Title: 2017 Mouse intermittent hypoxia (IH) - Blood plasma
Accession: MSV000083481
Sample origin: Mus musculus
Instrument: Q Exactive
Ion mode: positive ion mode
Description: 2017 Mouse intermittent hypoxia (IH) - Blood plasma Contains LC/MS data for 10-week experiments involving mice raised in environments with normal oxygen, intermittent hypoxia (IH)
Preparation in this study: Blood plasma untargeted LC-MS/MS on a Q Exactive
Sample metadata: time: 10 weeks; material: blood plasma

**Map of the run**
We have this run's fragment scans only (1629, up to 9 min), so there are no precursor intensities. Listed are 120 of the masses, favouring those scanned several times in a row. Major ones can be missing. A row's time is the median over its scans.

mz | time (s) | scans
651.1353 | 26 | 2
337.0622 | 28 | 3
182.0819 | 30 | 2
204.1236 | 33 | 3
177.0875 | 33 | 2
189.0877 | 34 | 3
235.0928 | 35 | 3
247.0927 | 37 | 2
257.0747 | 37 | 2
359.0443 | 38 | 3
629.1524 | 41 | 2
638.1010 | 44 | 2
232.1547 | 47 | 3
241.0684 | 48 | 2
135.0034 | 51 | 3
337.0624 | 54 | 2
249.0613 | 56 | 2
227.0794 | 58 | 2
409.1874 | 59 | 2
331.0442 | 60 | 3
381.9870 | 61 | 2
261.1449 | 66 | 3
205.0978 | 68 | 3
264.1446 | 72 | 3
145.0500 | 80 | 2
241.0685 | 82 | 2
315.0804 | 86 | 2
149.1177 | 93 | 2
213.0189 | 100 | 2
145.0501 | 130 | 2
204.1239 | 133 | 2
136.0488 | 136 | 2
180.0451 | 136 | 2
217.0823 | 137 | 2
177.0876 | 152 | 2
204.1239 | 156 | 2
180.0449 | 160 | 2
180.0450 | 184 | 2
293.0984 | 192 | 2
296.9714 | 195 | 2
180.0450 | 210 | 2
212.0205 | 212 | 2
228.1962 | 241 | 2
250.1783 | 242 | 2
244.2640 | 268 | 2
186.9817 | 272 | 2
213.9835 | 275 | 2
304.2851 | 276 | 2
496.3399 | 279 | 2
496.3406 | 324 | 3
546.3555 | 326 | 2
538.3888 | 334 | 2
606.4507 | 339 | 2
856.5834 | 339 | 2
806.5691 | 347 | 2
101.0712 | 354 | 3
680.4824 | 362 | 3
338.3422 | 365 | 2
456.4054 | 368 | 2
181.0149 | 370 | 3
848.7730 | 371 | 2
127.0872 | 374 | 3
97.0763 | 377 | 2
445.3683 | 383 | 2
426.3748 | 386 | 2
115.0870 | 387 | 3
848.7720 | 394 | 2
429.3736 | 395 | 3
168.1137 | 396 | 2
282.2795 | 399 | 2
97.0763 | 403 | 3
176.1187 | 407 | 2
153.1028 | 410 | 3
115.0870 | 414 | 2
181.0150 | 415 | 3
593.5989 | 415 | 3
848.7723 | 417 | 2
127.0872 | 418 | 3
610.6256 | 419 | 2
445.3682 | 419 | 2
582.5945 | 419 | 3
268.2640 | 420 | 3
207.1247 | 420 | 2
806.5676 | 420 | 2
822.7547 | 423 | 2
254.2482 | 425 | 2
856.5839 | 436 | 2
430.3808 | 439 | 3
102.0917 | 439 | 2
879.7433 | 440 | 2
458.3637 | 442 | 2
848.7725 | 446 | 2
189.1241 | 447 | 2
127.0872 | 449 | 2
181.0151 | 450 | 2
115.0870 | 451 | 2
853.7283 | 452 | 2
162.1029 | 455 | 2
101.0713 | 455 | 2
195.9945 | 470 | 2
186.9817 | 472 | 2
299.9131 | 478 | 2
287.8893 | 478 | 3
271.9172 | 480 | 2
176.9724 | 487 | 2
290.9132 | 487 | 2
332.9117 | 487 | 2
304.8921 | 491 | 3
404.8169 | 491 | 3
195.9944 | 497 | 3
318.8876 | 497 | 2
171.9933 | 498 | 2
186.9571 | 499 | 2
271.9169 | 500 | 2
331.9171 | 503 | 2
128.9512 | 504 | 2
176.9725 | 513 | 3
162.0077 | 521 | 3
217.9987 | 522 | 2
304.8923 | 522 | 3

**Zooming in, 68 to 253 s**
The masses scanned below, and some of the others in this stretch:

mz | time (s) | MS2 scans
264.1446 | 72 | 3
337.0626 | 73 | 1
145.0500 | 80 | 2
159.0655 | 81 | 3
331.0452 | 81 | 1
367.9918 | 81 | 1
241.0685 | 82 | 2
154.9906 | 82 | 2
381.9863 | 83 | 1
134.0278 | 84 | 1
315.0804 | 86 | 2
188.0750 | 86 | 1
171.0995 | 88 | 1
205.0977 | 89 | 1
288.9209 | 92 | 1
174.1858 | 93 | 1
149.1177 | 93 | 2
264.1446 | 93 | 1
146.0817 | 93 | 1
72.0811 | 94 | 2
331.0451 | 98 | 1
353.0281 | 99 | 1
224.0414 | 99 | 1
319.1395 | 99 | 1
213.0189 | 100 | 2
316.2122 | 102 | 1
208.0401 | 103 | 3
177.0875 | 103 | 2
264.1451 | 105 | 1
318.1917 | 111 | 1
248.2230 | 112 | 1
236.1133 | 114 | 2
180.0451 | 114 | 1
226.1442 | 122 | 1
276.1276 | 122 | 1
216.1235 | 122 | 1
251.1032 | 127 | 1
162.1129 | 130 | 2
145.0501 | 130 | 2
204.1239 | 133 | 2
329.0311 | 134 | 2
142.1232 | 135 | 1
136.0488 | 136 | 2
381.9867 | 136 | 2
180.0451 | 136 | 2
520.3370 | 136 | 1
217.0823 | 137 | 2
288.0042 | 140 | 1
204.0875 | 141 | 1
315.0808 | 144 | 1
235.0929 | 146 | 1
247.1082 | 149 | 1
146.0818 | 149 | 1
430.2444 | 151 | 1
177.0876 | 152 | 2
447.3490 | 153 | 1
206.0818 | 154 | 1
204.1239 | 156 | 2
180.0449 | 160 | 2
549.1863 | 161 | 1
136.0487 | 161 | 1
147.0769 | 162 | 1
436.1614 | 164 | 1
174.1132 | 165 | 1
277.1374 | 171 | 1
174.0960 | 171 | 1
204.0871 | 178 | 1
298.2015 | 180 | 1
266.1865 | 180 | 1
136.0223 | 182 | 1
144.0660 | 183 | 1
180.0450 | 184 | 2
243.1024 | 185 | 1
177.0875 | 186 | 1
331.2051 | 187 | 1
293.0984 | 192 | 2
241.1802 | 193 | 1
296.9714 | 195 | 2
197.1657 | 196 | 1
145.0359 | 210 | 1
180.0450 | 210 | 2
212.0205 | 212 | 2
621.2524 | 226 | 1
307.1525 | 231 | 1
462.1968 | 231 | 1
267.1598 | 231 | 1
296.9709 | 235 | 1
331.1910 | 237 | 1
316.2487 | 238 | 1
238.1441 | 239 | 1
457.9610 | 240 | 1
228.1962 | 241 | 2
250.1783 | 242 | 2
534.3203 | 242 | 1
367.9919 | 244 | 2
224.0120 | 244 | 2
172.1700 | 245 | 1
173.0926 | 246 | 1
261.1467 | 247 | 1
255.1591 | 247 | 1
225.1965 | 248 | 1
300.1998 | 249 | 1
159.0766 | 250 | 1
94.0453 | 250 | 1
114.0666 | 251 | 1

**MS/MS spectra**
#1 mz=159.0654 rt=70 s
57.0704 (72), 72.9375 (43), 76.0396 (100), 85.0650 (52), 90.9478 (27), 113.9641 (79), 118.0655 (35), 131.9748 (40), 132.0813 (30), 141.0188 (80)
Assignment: Best ion formula, uncertain: C7H11O4+. This scan alone may not settle the call. Some main peaks are unassigned, so the spectrum may be mixed.

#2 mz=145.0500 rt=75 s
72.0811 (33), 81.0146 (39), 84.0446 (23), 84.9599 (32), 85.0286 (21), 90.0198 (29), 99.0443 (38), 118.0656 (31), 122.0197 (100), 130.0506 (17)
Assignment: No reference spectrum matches. Formula: undetermined. Precursor loses CH2O2 to 99.0443, C2H4O2 to 85.0286. Low-mass fragments fit 85.0286 C4H5O2+, 84.0446 C4H6NO+. Often a marker: 84.0446 (glutamate or glutamine fragment); isomers are possible.

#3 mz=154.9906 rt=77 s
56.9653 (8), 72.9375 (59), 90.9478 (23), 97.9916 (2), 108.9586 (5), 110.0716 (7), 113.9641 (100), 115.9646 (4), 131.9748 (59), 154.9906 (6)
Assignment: Reads as inorganic or metal-containing ion. Estimated probability 0.80.

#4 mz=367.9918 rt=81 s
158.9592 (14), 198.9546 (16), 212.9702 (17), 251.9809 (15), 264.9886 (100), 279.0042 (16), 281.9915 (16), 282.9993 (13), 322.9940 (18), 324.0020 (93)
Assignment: Likely iron adduct ion: FeC9H14NO11+. Estimated probability 0.80.

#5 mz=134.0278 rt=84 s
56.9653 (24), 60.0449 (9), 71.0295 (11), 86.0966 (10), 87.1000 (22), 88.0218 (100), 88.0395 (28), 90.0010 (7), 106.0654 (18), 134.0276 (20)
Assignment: Tentatively Thiazolidine-4-carboxylic acid, O=C(O)C1CSCN1 (C4H7NO2S, [M+H]+). Estimated probability 0.58. Likely class: Carboxylic acids and derivatives.
Peak formulas, by exact mass: 60.0449: C2H6NO+; 88.0218: C3H6NS+; 88.0395: C3H6NO2+; 90.0010: C2H4NOS+; 134.0276: precursor
Chance of each structure for C4H7NO2S [M+H]+: 0.58 Thiazolidine-4-carboxylic acid, O=C(O)C1CSCN1; 0.42 not listed

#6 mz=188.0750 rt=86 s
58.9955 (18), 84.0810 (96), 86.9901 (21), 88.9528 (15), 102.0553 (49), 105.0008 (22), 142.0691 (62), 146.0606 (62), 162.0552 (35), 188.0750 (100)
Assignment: C8H14NO2S+; most likely C8H13NO2S as [M+H]+. No structure assigned. Estimated probability 0.87. Likely class: Carboxylic acids and derivatives.
Peak formulas, by exact mass: 58.9955: C2H3S+; 84.0810: C5H10N+; 86.9901: C3H3OS+; 102.0553: C4H8NO2+; 105.0008: C3H5O2S+; 142.0691: C7H12NS+; 188.0750: precursor
Chance of each structure for C8H13NO2S [M+H]+: 0.14 CCCCC1=NC(C(=O)O)CS1 (in silico); 0.12 CC(C)CC1=NC(C(=O)O)CS1; 0.09 2-butan-2-yl-4,5-dihydro-1,3-thiazole-4-carboxylic acid, CCC(C)C1=NC(C(=O)O)CS1; 0.65 not listed

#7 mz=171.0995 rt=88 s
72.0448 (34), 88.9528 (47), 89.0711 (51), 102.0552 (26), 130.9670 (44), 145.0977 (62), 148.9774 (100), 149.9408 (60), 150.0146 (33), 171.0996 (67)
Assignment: Composition C7H16NaO3+; not identified further. Another ion of the same compound would help confirm this. Some main peaks are unassigned, so the spectrum may be mixed.

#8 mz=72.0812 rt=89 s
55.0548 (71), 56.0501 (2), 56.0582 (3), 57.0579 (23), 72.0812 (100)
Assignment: Best ion formula, uncertain: C4H10N+. Estimated probability 0.87.
Peak formulas, by exact mass: 55.0548: C4H7+; 72.0812: precursor

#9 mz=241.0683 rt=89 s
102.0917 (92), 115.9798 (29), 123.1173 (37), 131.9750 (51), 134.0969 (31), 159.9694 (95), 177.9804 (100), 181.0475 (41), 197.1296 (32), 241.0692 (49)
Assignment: Composition C9H14NaO6+; not identified further. Some main peaks are unassigned, so the spectrum may be mixed.

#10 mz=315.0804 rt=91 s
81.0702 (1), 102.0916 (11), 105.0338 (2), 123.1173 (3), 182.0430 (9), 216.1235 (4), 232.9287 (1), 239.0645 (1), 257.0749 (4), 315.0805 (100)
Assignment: [M+Na]+ of C10H16N2O8, probably EDTA, O=C(O)CN(CCN(CC(=O)O)CC(=O)O)CC(=O)O. Estimated probability 0.84. Likely class: Carboxylic acids and derivatives.
Peak formulas, by exact mass: 81.0702: C6H9+; 102.0916: C5H12NO+; 105.0338: C7H5O+; 182.0430: C6H9NNaO4+; 239.0645: C8H12N2NaO5+; 257.0749: C8H14N2NaO6+; 315.0805: precursor
Chance of each structure for C10H16N2O8 [M+Na]+: 0.84 EDTA, O=C(O)CN(CCN(CC(=O)O)CC(=O)O)CC(=O)O; 0.07 O=CC(O)N(CCN(CC(=O)O)CC(=O)O)CC(=O)O; 0.09 not listed

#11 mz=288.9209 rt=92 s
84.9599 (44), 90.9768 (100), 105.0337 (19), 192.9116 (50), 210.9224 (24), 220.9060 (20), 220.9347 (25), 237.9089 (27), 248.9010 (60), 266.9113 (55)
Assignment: Reads as inorganic or metal-containing ion. Estimated probability 0.80.

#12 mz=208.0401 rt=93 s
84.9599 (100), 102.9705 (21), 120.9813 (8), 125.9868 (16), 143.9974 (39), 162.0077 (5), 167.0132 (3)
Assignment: Likely calcium adduct ion: CaC7H10N3O2+. Estimated probability 0.80.

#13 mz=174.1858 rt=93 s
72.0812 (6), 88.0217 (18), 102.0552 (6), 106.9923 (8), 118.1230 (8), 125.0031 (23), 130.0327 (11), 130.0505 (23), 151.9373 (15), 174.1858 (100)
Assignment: Best ion formula, uncertain: C10H24NO+.

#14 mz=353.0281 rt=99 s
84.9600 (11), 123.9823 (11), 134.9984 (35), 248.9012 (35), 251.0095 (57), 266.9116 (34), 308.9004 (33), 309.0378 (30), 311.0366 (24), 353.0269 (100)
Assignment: Best ion formula, uncertain: C16H10NaO8+. Another ion of the same compound would help confirm this. Some main peaks are unassigned, so the spectrum may be mixed.

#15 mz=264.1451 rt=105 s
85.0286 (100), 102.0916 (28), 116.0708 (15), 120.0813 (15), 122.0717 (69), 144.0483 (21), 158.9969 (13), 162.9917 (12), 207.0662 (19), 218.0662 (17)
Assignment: [M+H]+ of CAR 4:0;O2, C11H21NO6 (rule-based lipid annotation).
Peak formulas, by exact mass: 85.0286: C4H5O2+; 102.0916: C5H12NO+; 116.0708: C5H10NO2+; 120.0813: C8H10N+

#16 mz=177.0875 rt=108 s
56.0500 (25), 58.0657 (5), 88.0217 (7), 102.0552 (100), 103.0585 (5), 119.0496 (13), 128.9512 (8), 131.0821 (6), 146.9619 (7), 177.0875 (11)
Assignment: C6H13N2O4+; most likely C6H12N2O4 as [M+H]+. No structure assigned. Estimated probability 0.98. Likely class: Carboxylic acids and derivatives.
Peak formulas, by exact mass: 56.0500: C3H6N+; 58.0657: C3H8N+; 102.0552: C4H8NO2+; 131.0821: C5H11N2O2+; 177.0875: precursor
Chance of each structure for C6H12N2O4 [M+H]+: 0.45 Ethylenediaminediacetic acid, O=C(O)CNCCNCC(=O)O; 0.25 2-amino-3-(carboxymethylamino)butanoic acid, CC(NCC(=O)O)C(N)C(=O)O; 0.06 2-amino-4-(2-aminoacetyl)oxybutanoic acid, NCC(=O)OCCC(N)C(=O)O; 0.24 not listed

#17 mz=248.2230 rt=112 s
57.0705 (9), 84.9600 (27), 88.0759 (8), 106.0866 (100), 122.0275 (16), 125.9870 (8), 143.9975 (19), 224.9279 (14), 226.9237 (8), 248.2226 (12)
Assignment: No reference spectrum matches. Formula candidates: C13H30NO3+ 0.09. Low-mass fragments fit 106.0866 C4H12NO2+, 88.0759 C4H10NO+, 57.0705 C4H9+.

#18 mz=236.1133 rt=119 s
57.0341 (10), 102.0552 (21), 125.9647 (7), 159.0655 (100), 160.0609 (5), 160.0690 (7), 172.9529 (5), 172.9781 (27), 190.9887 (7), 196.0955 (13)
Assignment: Composition C9H18NO6+; not identified further. Estimated probability 1.00.
Peak formulas, by exact mass: 57.0341: C3H5O+; 159.0655: C7H11O4+; 160.0609: C6H10NO4+

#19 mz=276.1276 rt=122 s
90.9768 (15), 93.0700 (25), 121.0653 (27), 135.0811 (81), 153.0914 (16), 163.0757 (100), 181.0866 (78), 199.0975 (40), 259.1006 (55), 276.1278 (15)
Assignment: C12H22NO4S+; most likely C12H18O4S as [M+NH4]+. No structure assigned. Estimated probability 0.91.
Peak formulas, by exact mass: 93.0700: C7H9+; 121.0653: C8H9O+; 135.0811: C9H11O+; 153.0914: C9H13O2+; 163.0757: C10H11O2+; 181.0866: C10H13O3+; 199.0975: C10H15O4+; 259.1006: C12H19O4S+; 276.1278: precursor

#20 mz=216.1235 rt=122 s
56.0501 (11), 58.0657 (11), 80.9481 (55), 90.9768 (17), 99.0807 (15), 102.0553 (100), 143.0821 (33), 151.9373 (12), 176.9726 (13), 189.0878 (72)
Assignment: C10H18NO4+; most likely C10H17NO4 as [M+H]+. No structure assigned. Some main peaks are unassigned, so the spectrum may be mixed.

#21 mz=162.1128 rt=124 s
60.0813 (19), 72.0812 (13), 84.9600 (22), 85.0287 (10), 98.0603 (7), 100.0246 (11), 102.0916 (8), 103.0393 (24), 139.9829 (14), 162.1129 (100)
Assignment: Composition C7H16NO3+; not identified further. Estimated probability 0.95.
Peak formulas, by exact mass: 60.0813: C3H10N+; 72.0812: C4H10N+; 85.0287: C4H5O2+; 98.0603: C5H8NO+; 102.0916: C5H12NO+; 103.0393: C4H7O3+; 162.1129: precursor

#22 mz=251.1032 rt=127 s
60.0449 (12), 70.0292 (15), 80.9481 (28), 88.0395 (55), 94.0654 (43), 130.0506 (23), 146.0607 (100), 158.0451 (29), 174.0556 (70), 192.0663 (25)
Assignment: Level 2: C12H14N2O4 | [M+H]+ | CC(=O)NC(CC(=O)c1ccccc1N)C(=O)O.
Peak formulas, by exact mass: 60.0449: C2H6NO+; 70.0292: C3H4NO+; 88.0395: C3H6NO2+; 94.0654: C6H8N+; 130.0506: C5H8NO3+; 146.0607: C9H8NO+; 158.0451: C6H8NO4+; 174.0556: C10H8NO2+; 192.0663: C10H10NO3+

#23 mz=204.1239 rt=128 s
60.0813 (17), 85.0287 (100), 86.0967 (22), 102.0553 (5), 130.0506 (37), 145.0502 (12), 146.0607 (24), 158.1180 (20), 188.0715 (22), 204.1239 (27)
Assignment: Composition C9H18NO4+; not identified further. Estimated probability 1.00.
Peak formulas, by exact mass: 60.0813: C3H10N+; 85.0287: C4H5O2+; 86.0967: C5H12N+; 102.0553: C4H8NO2+; 130.0506: C5H8NO3+; 145.0502: C6H9O4+; 158.1180: C8H16NO2+; 204.1239: precursor

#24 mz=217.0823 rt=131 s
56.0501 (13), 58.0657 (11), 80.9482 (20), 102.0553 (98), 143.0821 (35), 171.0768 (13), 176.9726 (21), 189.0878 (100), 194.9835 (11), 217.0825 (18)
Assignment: C8H13N2O5+; most likely C8H12N2O5 as [M+H]+. No structure assigned. Estimated probability 0.82. Likely class: Carboxylic acids and derivatives.
Peak formulas, by exact mass: 56.0501: C3H6N+; 58.0657: C3H8N+; 102.0553: C4H8NO2+; 143.0821: C6H11N2O2+; 171.0768: C7H11N2O3+; 189.0878: C7H13N2O4+; 217.0825: precursor
Chance of each structure: 0.19 2-[4-(carboxymethyl)-3-oxopiperazin-1-yl]acetic acid, O=C(O)CN1CCN(CC(=O)O)C(=O)C1 as [M+H]+; 0.07 Ethylenediaminetriacetic acid, O=C(O)CNCCN(CC(=O)O)CC(=O)O as [M+H-H2O]+; 0.74 not listed

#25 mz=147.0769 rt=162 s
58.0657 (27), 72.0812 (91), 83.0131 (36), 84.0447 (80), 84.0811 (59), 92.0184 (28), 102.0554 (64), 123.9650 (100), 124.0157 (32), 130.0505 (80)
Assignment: Composition C5H11N2O3+; not identified further. Estimated probability 1.00.
Peak formulas, by exact mass: 58.0657: C3H8N+; 72.0812: C4H10N+; 83.0131: C4H3O2+; 84.0447: C4H6NO+; 102.0554: C4H8NO2+; 130.0505: C5H8NO3+
Chance of each structure for C5H10N2O3 [M+H]+: 0.17 Glutamine, NC(=O)CCC(N)C(=O)O; 0.83 not listed

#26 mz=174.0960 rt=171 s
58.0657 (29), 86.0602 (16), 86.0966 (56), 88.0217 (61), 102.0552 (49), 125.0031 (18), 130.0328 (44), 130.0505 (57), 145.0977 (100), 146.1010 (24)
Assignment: C7H13N2O3+; most likely C7H12N2O3 as [M+H]+. No structure assigned. Estimated probability 0.72. Likely class: Carboxylic acids and derivatives. What was isolated is the M+1 isotope of that ion.

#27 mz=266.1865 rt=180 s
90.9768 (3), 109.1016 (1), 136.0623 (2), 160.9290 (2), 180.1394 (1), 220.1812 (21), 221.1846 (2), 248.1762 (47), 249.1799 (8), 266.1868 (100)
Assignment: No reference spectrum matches. Formula candidates: C14H24N3O2+ 0.90. The first would be C14H23N3O2 as [M+H]+. Under C14H24N3O2+: fragment formulas: 248.1762 C14H22N3O+, 220.1812 C13H22N3+. Precursor loses H2O to 248.1762, CH2O2 to 220.1812.

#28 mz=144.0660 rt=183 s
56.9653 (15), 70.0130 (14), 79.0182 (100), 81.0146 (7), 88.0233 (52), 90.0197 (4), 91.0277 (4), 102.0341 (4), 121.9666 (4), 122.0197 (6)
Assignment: Best ion formula, uncertain: C6H10NO3+. The call may need more than this one scan. Estimated probability 0.71.
Peak formulas, by exact mass: 79.0182: C5H3O+

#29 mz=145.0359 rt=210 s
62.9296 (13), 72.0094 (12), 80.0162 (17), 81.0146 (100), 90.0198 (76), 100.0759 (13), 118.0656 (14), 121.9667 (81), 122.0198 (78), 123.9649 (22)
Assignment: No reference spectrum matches. Formula: undetermined.

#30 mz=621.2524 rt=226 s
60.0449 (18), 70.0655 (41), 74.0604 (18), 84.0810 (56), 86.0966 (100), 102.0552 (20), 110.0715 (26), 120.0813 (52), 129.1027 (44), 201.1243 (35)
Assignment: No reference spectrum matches. Formula: undetermined. Low-mass fragments fit 129.1027 C6H13N2O+, 120.0813 C8H10N+, 110.0715 C5H8N3+, 102.0552 C4H8NO2+, 86.0966 C5H12N+, 84.0810 C5H10N+, 74.0604 C3H8NO+, 70.0655 C4H8N+, 60.0449 C2H6NO+. Often a marker: 120.0813 (phenylalanine immonium), 110.0715 (histidine immonium), 86.0966 (leucine or isoleucine immonium); isomers are possible.

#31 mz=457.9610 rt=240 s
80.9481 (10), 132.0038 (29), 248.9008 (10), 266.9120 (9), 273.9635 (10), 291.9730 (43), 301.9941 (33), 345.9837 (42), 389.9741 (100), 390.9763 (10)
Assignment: Reads as inorganic or metal-containing ion. Estimated probability 0.80.

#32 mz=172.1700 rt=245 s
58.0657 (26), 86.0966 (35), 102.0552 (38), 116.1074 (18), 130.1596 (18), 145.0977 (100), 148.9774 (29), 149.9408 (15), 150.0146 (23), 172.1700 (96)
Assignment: C10H22NO+; most likely C10H21NO as [M+H]+. No structure assigned. Some main peaks are unassigned, so the spectrum may be mixed.

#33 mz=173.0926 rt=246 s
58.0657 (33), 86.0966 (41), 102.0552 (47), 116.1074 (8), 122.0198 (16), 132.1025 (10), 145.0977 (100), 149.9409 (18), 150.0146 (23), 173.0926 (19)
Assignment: C7H13N2O3+; most likely C7H12N2O3 as [M+H]+. No structure assigned. Estimated probability 0.81. Likely class: Carboxylic acids and derivatives.
Peak formulas, by exact mass: 58.0657: C3H8N+; 86.0966: C5H12N+; 102.0552: C4H8NO2+; 145.0977: C6H13N2O2+; 173.0926: precursor
Chance of each structure for C7H12N2O3 [M+H]+: 0.09 2-(4-methyl-2-oxopiperazin-1-yl)acetic acid, CN1CCN(CC(=O)O)C(=O)C1; 0.04 1,4-dimethyl-5-oxopiperazine-2-carboxylic acid, CN1CC(C(=O)O)N(C)CC1=O; 0.87 not listed

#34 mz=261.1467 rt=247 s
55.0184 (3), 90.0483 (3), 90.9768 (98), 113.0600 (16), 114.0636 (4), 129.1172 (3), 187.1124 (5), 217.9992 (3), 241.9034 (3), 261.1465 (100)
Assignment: Composition C14H22NaO3+; not identified further. Another ion of the same compound would help confirm this.

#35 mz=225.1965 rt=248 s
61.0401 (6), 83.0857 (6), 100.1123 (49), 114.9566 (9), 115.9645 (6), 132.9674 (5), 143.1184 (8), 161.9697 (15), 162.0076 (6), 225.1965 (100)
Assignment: [M+H]+ of C13H24N2O, probably Dicyclohexylurea, O=C(NC1CCCCC1)NC1CCCCC1. Estimated probability 0.84. Likely class: Organic carbonic acids and derivatives.
Peak formulas, by exact mass: 83.0857: C6H11+; 100.1123: C6H14N+; 143.1184: C7H15N2O+; 225.1965: precursor
Chance of each structure for C13H24N2O [M+H]+: 0.84 Dicyclohexylurea, O=C(NC1CCCCC1)NC1CCCCC1; 0.16 not listed

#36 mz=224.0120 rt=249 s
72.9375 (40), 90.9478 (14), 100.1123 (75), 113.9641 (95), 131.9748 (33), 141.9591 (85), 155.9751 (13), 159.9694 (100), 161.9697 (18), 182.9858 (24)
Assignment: Reads as inorganic or metal-containing ion. Estimated probability 0.80.

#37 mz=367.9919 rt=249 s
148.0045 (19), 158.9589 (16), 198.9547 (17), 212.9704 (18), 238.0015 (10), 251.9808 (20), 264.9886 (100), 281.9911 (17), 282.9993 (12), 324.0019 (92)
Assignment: Likely iron adduct ion: FeC9H14NO11+. Estimated probability 0.80.

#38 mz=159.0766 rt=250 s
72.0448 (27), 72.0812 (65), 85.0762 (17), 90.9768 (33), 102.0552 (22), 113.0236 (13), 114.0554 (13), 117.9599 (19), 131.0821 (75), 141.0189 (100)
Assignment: Best ion formula, uncertain: C6H11N2O3+. Estimated probability 0.69.
Peak formulas, by exact mass: 72.0448: C3H6NO+; 72.0812: C4H10N+; 85.0762: C4H9N2+; 102.0552: C4H8NO2+; 113.0236: C5H5O3+; 114.0554: C5H8NO2+; 131.0821: C5H11N2O2+
Chance of each structure for C6H10N2O3 [M+H]+: 0.07 5-methyl-6-oxopiperazine-2-carboxylic acid, CC1NCC(C(=O)O)NC1=O; 0.06 CC(=N)C(=O)NC(C)C(=O)O (in silico); 0.03 CC1NC(C(=O)O)CNC1=O (in silico); 0.84 not listed

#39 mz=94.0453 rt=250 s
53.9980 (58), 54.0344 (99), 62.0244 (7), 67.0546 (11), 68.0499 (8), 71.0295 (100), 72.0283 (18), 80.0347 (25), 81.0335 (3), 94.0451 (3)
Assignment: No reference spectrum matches. Formula: undetermined.

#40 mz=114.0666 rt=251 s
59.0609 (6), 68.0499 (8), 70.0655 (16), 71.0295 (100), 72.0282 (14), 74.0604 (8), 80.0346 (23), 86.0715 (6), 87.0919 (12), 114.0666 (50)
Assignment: Best ion formula, uncertain: C4H8N3O+. The call may need more than this one scan. Some main peaks are unassigned, so the spectrum may be mixed.

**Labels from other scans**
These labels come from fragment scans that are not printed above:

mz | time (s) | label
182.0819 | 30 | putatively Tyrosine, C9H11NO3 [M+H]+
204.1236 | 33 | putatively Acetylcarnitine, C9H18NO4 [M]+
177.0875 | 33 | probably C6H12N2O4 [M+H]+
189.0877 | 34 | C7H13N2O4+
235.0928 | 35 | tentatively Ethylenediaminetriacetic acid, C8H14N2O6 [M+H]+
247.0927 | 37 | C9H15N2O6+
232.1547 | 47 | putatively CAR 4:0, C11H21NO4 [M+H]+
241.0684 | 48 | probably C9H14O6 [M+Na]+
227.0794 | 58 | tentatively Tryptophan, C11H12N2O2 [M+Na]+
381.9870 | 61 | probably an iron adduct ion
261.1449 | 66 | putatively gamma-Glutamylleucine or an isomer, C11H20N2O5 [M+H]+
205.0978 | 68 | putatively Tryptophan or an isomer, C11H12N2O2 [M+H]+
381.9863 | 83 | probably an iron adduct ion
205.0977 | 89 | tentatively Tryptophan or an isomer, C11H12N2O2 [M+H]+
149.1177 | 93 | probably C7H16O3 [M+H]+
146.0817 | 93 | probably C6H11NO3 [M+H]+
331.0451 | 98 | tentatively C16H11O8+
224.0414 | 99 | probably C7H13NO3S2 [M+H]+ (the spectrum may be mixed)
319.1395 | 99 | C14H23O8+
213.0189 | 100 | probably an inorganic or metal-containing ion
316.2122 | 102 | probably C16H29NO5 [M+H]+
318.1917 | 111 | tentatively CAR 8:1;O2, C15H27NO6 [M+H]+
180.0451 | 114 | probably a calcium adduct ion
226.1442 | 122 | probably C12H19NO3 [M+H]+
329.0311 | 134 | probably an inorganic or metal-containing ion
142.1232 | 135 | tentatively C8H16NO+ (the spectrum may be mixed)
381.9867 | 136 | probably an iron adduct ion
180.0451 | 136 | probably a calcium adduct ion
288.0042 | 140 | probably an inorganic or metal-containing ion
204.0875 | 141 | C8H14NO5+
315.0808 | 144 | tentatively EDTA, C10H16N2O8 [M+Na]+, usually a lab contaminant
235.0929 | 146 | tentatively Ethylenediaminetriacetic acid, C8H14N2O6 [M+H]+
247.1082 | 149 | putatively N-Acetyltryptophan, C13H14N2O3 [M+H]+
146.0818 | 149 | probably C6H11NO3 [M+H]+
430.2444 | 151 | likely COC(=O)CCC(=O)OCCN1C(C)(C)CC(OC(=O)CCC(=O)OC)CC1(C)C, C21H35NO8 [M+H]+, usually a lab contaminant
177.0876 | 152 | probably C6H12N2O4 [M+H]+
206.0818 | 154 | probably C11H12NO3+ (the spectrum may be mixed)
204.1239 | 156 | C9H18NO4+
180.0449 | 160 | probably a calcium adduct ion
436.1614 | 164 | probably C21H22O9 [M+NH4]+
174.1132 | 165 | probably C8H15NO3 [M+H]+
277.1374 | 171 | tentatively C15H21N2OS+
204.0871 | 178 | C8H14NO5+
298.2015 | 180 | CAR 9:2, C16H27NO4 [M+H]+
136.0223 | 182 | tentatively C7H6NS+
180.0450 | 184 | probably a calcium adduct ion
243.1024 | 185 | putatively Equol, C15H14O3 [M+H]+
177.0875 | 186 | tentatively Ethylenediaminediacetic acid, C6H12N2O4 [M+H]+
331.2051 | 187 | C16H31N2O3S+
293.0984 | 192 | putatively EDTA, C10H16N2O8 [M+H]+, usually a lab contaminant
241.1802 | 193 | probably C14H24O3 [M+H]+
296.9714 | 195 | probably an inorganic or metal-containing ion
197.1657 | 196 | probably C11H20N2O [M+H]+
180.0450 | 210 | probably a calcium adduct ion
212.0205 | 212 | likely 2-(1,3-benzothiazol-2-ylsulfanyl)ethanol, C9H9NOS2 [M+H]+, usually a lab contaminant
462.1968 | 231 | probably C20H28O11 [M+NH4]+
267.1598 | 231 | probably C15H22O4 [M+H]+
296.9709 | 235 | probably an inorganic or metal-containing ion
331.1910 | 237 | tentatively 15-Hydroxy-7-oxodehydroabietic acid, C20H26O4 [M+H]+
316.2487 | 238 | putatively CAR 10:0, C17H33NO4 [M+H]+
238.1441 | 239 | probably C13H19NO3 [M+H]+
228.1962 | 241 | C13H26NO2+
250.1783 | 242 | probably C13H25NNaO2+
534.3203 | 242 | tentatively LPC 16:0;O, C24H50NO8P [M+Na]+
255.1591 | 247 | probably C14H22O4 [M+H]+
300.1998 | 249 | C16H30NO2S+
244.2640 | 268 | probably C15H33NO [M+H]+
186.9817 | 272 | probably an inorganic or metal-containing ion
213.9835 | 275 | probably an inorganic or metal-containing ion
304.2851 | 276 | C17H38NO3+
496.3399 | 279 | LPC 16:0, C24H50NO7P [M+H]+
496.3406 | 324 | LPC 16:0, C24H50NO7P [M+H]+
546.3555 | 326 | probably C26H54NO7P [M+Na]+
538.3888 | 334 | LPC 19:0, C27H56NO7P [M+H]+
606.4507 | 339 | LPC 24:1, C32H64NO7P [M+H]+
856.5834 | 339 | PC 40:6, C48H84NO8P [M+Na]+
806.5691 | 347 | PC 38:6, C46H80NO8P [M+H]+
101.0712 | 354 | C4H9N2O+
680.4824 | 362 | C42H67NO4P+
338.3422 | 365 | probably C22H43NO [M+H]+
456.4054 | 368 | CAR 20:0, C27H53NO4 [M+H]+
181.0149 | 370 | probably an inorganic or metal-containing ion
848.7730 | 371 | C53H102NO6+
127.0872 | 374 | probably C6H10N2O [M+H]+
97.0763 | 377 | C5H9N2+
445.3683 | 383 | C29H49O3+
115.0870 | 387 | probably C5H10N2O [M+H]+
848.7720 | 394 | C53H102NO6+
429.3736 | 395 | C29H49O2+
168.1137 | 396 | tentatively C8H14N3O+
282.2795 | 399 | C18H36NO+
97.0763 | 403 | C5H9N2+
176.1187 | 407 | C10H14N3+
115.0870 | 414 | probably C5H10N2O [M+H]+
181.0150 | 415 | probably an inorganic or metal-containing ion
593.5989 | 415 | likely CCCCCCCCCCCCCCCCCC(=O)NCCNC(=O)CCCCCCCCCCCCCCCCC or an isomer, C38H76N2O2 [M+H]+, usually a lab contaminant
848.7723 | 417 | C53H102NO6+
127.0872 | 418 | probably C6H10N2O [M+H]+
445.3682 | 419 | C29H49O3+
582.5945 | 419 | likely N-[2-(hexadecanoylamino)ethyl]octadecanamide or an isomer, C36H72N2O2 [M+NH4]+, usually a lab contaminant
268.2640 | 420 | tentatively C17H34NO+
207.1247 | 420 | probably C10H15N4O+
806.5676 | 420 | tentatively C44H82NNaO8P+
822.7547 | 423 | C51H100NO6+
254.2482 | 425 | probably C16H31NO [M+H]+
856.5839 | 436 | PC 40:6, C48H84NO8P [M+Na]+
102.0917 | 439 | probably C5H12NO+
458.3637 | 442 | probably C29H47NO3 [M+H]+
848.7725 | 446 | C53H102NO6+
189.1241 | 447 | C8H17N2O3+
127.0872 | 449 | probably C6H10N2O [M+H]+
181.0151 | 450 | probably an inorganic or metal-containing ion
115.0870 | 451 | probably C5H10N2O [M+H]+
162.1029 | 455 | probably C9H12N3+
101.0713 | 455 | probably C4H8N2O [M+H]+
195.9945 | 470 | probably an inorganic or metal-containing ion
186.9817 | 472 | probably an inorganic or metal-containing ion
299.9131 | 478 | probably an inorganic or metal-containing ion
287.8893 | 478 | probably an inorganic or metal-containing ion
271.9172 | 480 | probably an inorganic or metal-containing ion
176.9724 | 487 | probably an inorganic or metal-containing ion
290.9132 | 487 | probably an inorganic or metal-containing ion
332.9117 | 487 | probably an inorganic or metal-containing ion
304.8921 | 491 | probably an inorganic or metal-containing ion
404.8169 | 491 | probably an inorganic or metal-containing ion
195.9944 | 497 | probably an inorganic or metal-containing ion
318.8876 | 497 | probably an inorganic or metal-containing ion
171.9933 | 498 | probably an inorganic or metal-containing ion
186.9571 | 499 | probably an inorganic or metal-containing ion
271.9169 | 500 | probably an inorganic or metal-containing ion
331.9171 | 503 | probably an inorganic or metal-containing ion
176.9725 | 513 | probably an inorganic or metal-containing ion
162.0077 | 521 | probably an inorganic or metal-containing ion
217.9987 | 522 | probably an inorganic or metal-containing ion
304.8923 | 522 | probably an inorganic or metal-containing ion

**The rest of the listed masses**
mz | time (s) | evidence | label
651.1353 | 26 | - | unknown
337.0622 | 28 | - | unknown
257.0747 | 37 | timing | probably [M+Na]+ of the molecule that gives 235.0928 (tentatively Ethylenediaminetriacetic acid)
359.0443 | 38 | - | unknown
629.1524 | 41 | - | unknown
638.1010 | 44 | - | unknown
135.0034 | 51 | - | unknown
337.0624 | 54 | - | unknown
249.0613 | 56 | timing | probably [M+2Na-H]+ of the molecule that gives 227.0794 (tentatively Tryptophan)
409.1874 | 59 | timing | probably [2M+H]+ of the molecule that gives 227.0794 (tentatively Tryptophan)
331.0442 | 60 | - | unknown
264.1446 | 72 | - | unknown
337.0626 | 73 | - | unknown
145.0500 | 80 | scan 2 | unknown
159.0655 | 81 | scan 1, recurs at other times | tentatively C7H11O4+ (the spectrum may be mixed) (perhaps background, or a peak's tail)
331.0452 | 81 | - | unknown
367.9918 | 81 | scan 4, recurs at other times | probably an iron adduct ion (perhaps background, or a peak's tail)
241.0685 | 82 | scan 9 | probably C9H14NaO6+ (the spectrum may be mixed)
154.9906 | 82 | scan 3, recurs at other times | probably an inorganic or metal-containing ion (perhaps background, or a peak's tail)
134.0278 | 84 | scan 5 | tentatively Thiazolidine-4-carboxylic acid, C4H7NO2S [M+H]+
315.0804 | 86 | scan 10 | likely EDTA, C10H16N2O8 [M+Na]+, usually a lab contaminant
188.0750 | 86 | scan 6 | probably C8H13NO2S [M+H]+
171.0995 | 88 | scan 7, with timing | probably [M+Na]+ of the molecule that gives 149.1177 (C7H16O3)
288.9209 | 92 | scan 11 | probably an inorganic or metal-containing ion
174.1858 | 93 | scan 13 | tentatively C10H24NO+
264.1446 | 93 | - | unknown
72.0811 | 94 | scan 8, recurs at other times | tentatively C4H10N+ (perhaps background, or a peak's tail)
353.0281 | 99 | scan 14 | tentatively C16H10NaO8+ (the spectrum may be mixed)
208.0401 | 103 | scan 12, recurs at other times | probably a calcium adduct ion (perhaps background, or a peak's tail)
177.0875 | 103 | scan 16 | probably C6H12N2O4 [M+H]+
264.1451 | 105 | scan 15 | CAR 4:0;O2, C11H21NO6 [M+H]+
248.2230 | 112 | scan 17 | unknown
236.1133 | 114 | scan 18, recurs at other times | C9H18NO6+ (perhaps background, or a peak's tail)
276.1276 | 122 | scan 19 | probably C12H18O4S [M+NH4]+
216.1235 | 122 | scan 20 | probably C10H17NO4 [M+H]+ (the spectrum may be mixed)
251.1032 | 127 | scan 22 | putatively CC(=O)NC(CC(=O)c1ccccc1N)C(=O)O, C12H14N2O4 [M+H]+
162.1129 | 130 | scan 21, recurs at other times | C7H16NO3+ (perhaps background, or a peak's tail)
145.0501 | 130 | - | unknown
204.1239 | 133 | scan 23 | C9H18NO4+
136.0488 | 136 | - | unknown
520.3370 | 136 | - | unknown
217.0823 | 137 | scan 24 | probably C8H12N2O5 [M+H]+
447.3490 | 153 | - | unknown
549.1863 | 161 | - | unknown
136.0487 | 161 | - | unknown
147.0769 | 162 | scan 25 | C5H11N2O3+
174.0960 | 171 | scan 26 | perhaps an isotope peak of C7H13N2O3+
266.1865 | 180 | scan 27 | unknown
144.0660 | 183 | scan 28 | tentatively C6H10NO3+
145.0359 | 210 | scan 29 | unknown
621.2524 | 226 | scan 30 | unknown
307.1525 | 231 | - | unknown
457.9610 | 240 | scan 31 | probably an inorganic or metal-containing ion
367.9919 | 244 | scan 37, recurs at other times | probably an iron adduct ion (perhaps background, or a peak's tail)
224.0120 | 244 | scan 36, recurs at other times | probably an inorganic or metal-containing ion (perhaps background, or a peak's tail)
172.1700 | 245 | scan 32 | probably C10H21NO [M+H]+ (the spectrum may be mixed)
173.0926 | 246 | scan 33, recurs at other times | probably C7H12N2O3 [M+H]+ (perhaps background, or a peak's tail)
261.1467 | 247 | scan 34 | probably C14H22NaO3+
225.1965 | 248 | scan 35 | likely Dicyclohexylurea, C13H24N2O [M+H]+, usually a lab contaminant
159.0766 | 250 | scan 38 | tentatively C6H11N2O3+
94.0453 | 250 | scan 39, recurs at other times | unknown (perhaps background, or a peak's tail)
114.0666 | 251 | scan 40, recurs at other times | tentatively C4H8N3O+ (the spectrum may be mixed) (perhaps background, or a peak's tail)
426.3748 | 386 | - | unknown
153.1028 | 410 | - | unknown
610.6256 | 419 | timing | probably [M+NH4]+ of the molecule that gives 593.5989 (C38H76N2O2), usually a lab contaminant
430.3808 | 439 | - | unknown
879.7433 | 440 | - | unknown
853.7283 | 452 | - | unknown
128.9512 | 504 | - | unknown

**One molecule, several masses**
- At 35 s, 2 masses probably come from one molecule, tentatively Ethylenediaminetriacetic acid (C8H14N2O6): 235.0928 [M+H]+ and 257.0747 [M+Na]+.
- At 58 s, 3 masses probably come from one molecule, tentatively Tryptophan (C11H12N2O2): 227.0794 [M+Na]+, 249.0613 [M+2Na-H]+ and 409.1874 [2M+H]+.
- At 93 s, 2 masses probably come from one molecule, C7H16O3: 149.1177 [M+H]+ and 171.0995 [M+Na]+.
- At 415 s, 2 masses probably come from one molecule, likely CCCCCCCCCCCCCCCCCC(=O)NCCNC(=O)CCCCCCCCCCCCCCCCC or an isomer (C38H76N2O2), usually a lab contaminant: 593.5989 [M+H]+ and 610.6256 [M+NH4]+.